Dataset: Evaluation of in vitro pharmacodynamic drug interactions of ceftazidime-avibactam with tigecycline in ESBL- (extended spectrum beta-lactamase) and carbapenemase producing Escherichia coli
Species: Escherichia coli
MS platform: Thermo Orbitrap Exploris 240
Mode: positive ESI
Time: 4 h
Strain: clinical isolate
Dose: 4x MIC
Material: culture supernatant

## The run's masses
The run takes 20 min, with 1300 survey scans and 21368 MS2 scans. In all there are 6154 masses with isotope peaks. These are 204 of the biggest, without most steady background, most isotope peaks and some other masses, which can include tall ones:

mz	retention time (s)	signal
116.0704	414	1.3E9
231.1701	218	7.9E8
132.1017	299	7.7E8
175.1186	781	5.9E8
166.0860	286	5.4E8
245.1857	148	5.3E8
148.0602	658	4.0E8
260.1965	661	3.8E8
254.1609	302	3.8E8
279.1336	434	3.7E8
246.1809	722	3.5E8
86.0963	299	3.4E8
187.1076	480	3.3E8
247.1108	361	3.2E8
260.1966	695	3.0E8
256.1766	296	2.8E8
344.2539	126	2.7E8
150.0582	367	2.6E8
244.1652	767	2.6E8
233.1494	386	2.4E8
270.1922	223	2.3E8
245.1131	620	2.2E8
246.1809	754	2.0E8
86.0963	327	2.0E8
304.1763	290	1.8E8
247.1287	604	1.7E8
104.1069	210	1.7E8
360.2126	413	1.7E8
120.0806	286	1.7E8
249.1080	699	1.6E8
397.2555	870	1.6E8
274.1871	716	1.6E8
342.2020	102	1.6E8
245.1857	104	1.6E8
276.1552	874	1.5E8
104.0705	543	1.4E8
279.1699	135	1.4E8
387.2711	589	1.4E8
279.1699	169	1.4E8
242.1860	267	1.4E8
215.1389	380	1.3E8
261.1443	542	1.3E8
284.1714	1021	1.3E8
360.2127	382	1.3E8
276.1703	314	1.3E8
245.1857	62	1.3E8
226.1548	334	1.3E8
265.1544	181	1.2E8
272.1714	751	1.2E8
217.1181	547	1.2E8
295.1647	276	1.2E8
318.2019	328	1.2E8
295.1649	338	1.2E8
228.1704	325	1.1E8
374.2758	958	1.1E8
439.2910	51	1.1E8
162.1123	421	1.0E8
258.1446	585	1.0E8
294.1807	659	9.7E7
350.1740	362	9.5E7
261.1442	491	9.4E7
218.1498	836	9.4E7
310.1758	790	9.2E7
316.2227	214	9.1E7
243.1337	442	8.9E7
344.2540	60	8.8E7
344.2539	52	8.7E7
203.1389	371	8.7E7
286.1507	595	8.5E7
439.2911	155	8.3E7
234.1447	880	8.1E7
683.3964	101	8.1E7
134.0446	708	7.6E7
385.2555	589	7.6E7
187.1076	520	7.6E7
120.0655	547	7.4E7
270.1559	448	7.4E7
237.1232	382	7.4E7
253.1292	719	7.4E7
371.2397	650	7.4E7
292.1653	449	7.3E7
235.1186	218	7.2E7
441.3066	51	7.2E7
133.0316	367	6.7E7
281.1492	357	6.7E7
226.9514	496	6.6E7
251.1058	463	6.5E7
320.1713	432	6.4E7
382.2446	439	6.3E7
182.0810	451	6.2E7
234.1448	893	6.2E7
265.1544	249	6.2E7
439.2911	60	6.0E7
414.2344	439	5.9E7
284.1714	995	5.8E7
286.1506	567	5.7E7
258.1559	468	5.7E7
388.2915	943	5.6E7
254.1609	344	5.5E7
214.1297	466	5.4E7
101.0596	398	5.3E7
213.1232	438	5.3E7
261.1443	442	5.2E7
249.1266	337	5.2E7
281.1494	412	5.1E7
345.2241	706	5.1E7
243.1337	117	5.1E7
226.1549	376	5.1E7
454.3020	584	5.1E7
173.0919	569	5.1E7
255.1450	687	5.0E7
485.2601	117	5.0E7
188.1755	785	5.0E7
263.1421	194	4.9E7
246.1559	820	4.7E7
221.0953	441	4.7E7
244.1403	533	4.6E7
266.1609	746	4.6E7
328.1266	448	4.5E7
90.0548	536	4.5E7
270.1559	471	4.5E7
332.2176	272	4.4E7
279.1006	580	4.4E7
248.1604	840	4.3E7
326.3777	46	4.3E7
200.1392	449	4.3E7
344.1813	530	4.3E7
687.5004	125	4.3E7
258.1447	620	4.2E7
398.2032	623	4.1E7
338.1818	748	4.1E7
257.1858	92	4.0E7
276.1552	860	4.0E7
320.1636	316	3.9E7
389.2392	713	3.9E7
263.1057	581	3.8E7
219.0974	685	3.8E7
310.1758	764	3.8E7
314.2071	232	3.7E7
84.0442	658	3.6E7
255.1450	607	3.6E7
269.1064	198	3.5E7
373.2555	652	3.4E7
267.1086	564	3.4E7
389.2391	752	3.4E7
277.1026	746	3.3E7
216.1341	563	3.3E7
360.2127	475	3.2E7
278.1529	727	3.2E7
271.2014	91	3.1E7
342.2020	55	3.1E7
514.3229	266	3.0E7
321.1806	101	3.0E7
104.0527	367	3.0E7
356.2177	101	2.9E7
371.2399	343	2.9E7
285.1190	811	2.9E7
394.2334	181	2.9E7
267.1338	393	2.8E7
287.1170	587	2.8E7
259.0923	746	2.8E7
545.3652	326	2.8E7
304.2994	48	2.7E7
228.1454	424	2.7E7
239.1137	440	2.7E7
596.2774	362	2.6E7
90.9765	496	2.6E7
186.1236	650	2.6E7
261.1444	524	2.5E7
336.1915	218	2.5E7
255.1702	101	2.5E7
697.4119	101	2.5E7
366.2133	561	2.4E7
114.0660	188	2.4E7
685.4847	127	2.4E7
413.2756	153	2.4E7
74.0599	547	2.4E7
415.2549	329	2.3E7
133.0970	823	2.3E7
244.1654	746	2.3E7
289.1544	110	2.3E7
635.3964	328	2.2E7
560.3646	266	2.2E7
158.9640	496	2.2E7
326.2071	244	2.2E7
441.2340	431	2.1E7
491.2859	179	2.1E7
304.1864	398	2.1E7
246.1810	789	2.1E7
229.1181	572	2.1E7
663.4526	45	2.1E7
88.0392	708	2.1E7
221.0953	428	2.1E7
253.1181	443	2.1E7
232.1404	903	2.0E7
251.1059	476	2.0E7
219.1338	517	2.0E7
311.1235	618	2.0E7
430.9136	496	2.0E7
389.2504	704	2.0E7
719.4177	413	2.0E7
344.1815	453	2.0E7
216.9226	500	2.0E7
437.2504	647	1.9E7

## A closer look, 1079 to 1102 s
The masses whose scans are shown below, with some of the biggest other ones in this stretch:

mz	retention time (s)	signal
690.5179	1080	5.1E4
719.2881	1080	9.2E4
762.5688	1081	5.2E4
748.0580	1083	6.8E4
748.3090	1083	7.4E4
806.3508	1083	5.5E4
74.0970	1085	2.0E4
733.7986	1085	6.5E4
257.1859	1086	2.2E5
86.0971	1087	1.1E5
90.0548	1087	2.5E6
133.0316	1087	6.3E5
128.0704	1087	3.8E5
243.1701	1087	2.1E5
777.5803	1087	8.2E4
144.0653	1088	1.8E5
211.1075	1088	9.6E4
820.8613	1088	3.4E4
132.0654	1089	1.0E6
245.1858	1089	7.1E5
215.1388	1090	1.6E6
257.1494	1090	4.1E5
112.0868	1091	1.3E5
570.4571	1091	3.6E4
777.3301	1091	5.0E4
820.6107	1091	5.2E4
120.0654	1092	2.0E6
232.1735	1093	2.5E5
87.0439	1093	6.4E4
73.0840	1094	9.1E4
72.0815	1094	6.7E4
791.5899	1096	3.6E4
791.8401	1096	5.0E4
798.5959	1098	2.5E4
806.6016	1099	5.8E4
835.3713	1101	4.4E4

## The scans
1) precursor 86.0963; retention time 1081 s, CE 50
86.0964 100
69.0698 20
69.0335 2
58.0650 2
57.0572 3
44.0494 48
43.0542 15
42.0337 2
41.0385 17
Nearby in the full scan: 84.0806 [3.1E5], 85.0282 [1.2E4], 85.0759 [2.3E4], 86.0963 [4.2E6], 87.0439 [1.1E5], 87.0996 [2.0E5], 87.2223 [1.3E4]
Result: Ion formula C5H12N+; adduct and structure open. (p = 1.00).
Peak formulas, by exact mass:
41.0385 C3H5+ (loss of C2H7N)
43.0542 C3H7+ (loss of C2H5N)
44.0494 C2H6N+ (loss of C3H6)
69.0698 C5H9+ (loss of NH3)
86.0964 precursor

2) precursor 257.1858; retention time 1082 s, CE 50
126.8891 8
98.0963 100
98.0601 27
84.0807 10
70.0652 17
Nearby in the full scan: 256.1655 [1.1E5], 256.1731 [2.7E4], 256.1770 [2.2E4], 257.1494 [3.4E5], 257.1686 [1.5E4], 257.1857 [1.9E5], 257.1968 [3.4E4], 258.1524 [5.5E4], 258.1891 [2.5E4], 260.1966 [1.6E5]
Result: Ion formula C13H25N2O3+; adduct and structure open. (p = 0.97).
Peak formulas, by exact mass:
70.0652 C4H8N+ (loss of C9H17NO3)
84.0807 C5H10N+ (loss of C8H15NO3)
98.0601 C5H8NO+ (loss of C8H17NO2)
98.0963 C6H12N+ (loss of C7H13NO3)

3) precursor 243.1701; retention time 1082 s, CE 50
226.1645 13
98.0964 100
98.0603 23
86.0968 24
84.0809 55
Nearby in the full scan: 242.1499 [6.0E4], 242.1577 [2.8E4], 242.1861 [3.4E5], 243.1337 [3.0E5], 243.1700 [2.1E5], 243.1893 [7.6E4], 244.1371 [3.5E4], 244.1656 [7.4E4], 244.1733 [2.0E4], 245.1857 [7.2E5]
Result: Ion formula C12H23N2O3+; adduct and structure open. (p = 1.00).
Peak formulas, by exact mass:
84.0809 C5H10N+ (loss of C7H13NO3)
86.0968 C5H12N+ (loss of C7H11NO3)
98.0603 C5H8NO+ (loss of C7H15NO2)
98.0964 C6H12N+ (loss of C6H11NO3)

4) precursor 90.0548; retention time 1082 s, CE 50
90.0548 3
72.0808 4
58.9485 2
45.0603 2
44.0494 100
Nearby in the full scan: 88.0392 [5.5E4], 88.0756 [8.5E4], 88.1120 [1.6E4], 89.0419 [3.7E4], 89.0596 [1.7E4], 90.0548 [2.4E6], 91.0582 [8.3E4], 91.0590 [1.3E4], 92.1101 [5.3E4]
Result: Ion formula C3H8NO2+; adduct and structure open. (p = 1.00).
Chance of each structure for C3H7NO2 [M+H]+:
5% Alanine, CC(N)C(=O)O
5% Sarcosine, CNCC(=O)O
4% beta-Alanine, NCCC(=O)O
86% none of these
Peak formulas, by exact mass:
44.0494 C2H6N+ (loss of CH2O2)
90.0548 precursor

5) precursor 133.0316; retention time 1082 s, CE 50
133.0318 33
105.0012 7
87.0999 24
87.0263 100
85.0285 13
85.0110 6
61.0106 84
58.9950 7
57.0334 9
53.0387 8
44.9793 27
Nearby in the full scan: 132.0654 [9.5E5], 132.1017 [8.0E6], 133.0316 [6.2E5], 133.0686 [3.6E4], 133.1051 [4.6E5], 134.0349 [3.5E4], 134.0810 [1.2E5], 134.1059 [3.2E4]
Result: Ion formula C5H9O2S+; adduct and structure open. (p = 1.00).
Peak formulas, by exact mass:
44.9793 CHS+ (loss of C4H8O2)
53.0387 C4H5+ (loss of CH4O2S)
57.0334 C3H5O+ (loss of C2H4OS)
58.9950 C2H3S+ (loss of C3H6O2)
61.0106 C2H5S+ (loss of C3H4O2)
85.0110 C4H5S+ (loss of CH4O2)
85.0285 C4H5O2+ (loss of CH4S)
87.0263 C4H7S+ (loss of CH2O2)
105.0012 C3H5O2S+ (loss of C2H4)
133.0318 precursor

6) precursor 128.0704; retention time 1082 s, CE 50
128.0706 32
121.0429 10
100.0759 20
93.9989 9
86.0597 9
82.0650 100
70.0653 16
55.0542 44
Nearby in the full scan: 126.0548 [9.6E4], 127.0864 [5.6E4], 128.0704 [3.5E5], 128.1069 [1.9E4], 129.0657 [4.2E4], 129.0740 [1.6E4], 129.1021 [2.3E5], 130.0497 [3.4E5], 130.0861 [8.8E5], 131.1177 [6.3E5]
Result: Ion formula C6H10NO2+; adduct and structure open. (p = 1.00).
Peak formulas, by exact mass:
55.0542 C4H7+ (loss of C2H3NO2)
70.0653 C4H8N+ (loss of C2H2O2)
82.0650 C5H8N+ (loss of CH2O2)
86.0597 C4H8NO+ (loss of C2H2O)
100.0759 C5H10NO+ (loss of CO)
128.0706 precursor

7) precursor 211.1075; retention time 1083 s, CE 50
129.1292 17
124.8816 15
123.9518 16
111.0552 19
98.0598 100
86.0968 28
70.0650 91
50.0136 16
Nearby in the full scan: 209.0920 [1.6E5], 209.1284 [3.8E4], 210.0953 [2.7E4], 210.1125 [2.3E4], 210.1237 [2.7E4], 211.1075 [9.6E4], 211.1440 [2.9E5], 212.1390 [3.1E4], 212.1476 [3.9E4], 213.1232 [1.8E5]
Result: Ion formula C10H15N2O3+; adduct and structure open. (p = 0.99).
Chance of each structure for C10H14N2O3 [M+H]+:
11% Cyclic-Pro-hyp, O=C1C2CC(O)CN2C(=O)C2CCCN12
89% none of these
Peak formulas, by exact mass:
70.0650 C4H8N+ (loss of C6H7NO3)
86.0968 C5H12N+ (loss of C5H3NO3)
98.0598 C5H8NO+ (loss of C5H7NO2)
111.0552 C5H7N2O+ (loss of C5H8O2)

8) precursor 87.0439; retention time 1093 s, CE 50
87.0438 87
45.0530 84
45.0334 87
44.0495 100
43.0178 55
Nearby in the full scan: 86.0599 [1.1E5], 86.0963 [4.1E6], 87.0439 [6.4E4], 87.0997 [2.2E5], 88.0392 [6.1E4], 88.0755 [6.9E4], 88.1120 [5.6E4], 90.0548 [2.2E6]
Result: C4H7O2+; most likely C4H6O2 as [M+H]+. No structure assigned. The spectrum may be mixed.

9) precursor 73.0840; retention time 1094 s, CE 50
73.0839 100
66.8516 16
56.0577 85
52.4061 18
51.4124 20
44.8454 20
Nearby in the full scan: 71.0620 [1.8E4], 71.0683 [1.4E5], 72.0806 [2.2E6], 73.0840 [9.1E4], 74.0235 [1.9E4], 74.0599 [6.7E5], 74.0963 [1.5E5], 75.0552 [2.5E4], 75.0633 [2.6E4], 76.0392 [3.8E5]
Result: Ion formula C4H10N+; adduct and structure open. The selected precursor is its M+1 isotope peak.

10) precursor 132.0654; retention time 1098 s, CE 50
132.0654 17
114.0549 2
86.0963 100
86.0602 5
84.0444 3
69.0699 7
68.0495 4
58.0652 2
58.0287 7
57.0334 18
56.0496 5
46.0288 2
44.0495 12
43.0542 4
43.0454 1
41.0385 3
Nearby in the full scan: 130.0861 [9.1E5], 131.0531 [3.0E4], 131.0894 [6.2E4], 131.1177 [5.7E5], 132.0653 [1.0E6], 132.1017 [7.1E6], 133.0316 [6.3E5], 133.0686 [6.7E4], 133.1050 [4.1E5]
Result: Ion formula C5H10NO3+; adduct and structure open. Much of the strong signal is not assigned to this ion. The spectrum may be mixed.

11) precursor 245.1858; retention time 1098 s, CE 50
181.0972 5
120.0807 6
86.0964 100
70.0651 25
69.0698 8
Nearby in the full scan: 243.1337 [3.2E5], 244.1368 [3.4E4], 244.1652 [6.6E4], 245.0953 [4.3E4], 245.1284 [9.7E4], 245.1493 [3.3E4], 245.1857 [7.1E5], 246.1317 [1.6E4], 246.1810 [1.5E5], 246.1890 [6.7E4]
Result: Tentatively H-Leu-Ile-OH, CCC(C)C(NC(=O)C(N)CC(C)C)C(=O)O or a related isomer (C12H24N2O3, [M+H]+). (p = 0.58). Likely class: Carboxylic acids and derivatives.
Peak formulas, by exact mass:
69.0698 C5H9+ (loss of C7H16N2O3)
70.0651 C4H8N+ (loss of C8H17NO3)
86.0964 C5H12N+ (loss of C7H13NO3)
120.0807 C8H10N+

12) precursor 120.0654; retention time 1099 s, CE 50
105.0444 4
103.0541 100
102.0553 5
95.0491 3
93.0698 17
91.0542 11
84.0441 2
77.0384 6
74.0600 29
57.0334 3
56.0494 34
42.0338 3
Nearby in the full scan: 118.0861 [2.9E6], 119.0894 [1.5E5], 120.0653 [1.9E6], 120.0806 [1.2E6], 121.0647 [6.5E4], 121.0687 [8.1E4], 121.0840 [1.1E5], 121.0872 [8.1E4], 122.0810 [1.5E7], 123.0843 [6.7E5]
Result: Ion formula C4H10NO3+; adduct and structure open.

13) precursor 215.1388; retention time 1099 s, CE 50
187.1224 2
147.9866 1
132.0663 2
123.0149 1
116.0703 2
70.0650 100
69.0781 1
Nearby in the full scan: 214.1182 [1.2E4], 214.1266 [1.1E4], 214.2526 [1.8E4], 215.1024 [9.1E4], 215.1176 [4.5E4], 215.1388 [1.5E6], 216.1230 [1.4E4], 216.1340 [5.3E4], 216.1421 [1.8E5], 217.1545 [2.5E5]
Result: [M+H]+ of C10H18N2O3; probably H-Pro-Val-OH, CC(C)C(NC(=O)C1CCCN1)C(=O)O or a near isomer. (p = 0.77). Likely class: Carboxylic acids and derivatives.
Peak formulas, by exact mass:
70.0650 C4H8N+ (loss of C6H11NO3)

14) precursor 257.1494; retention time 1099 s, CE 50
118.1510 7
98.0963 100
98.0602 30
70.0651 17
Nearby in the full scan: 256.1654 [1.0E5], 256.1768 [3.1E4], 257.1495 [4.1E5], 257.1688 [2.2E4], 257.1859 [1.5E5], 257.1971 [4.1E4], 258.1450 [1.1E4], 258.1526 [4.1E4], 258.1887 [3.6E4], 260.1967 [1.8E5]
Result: C12H21N2O4+; most likely C12H20N2O4 as [M+H]+. No structure assigned. (p = 0.74). Likely class: Carboxylic acids and derivatives.
Chance of each structure for C12H20N2O4 [M+H]+:
10% CCC(C)C(NC(=O)CN1CCCC1=O)C(=O)O
6% CC(C)CC(NC(=O)C1CCCN1C=O)C(=O)O (in silico)
5% CCC(C)C(NC(=O)C1CCCN1C=O)C(=O)O (in silico)
3% CC(C)CC(NC(=O)CN1CCCC1=O)C(=O)O
76% none of these
Peak formulas, by exact mass:
70.0651 C4H8N+ (loss of C8H13NO4)
98.0602 C5H8NO+ (loss of C7H13NO3)
98.0963 C6H12N+ (loss of C6H9NO4)

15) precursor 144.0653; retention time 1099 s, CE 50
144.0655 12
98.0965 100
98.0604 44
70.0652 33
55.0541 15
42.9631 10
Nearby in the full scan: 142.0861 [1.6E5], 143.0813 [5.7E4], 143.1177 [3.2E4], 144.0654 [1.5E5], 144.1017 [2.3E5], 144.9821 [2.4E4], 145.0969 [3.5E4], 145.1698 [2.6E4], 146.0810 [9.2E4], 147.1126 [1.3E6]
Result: C6H10NO3+; most likely C6H9NO3 as [M+H]+. No structure assigned. The spectrum may be mixed.

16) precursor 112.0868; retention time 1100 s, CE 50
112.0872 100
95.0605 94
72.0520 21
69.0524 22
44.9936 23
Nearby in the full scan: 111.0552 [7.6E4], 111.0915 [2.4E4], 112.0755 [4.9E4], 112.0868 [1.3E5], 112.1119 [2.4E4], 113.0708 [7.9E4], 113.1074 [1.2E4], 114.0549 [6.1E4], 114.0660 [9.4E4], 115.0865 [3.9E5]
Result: C5H10N3+; most likely C5H9N3 as [M+H]+. No structure assigned. (p = 0.84).
Chance of each structure for C5H9N3 [M+H]+:
34% Betazole, NCCc1ccn[nH]1
66% none of these
Peak formulas, by exact mass:
95.0605 C5H7N2+ (loss of NH3)
112.0872 precursor

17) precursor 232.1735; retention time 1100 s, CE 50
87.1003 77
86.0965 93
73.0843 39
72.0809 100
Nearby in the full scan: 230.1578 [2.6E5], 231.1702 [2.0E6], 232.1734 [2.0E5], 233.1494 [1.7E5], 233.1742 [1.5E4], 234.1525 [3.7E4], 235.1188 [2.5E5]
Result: Tentatively ValylIsoleucine, CCC(C)C(NC(=O)C(N)C(C)C)C(=O)O or a related isomer (C11H22N2O3, [M+H]+). (p = 0.51) Likely class: Carboxylic acids and derivatives. The selected precursor is its M+1 isotope peak.

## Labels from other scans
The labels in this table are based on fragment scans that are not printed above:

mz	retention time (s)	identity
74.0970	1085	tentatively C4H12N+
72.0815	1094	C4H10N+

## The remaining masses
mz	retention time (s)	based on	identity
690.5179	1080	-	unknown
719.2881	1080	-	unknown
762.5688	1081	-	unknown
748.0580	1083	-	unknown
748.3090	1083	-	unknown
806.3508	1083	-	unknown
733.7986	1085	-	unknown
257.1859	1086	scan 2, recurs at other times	C13H25N2O3+ (perhaps background, or a peak's tail)
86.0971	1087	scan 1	C5H12N+
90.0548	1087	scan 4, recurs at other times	C3H8NO2+ (perhaps background, or a peak's tail)
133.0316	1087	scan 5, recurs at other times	C5H9O2S+ (perhaps background, or a peak's tail)
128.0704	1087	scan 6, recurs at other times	C6H10NO2+ (perhaps background, or a peak's tail)
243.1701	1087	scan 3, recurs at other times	C12H23N2O3+ (perhaps background, or a peak's tail)
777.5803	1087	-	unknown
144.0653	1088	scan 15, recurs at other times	probably C6H9NO3 [M+H]+ (the spectrum may be mixed) (perhaps background, or a peak's tail)
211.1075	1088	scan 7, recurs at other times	C10H15N2O3+ (perhaps background, or a peak's tail)
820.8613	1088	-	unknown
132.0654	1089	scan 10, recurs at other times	probably C5H10NO3+ (the spectrum may be mixed) (perhaps background, or a peak's tail)
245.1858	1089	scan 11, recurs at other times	tentatively H-Leu-Ile-OH or an isomer, C12H24N2O3 [M+H]+ (perhaps background, or a peak's tail)
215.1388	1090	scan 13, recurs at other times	likely H-Pro-Val-OH or an isomer, C10H18N2O3 [M+H]+ (perhaps background, or a peak's tail)
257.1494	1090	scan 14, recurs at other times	probably C12H20N2O4 [M+H]+ (perhaps background, or a peak's tail)
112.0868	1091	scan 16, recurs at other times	probably C5H9N3 [M+H]+ (perhaps background, or a peak's tail)
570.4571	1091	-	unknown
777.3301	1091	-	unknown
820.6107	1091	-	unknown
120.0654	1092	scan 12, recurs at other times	probably C4H10NO3+ (perhaps background, or a peak's tail)
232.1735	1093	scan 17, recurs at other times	perhaps an isotope peak of C11H23N2O3+ (perhaps background, or a peak's tail)
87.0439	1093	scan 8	probably C4H6O2 [M+H]+ (the spectrum may be mixed)
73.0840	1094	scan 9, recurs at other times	perhaps an isotope peak of C4H10N+ (perhaps background, or a peak's tail)
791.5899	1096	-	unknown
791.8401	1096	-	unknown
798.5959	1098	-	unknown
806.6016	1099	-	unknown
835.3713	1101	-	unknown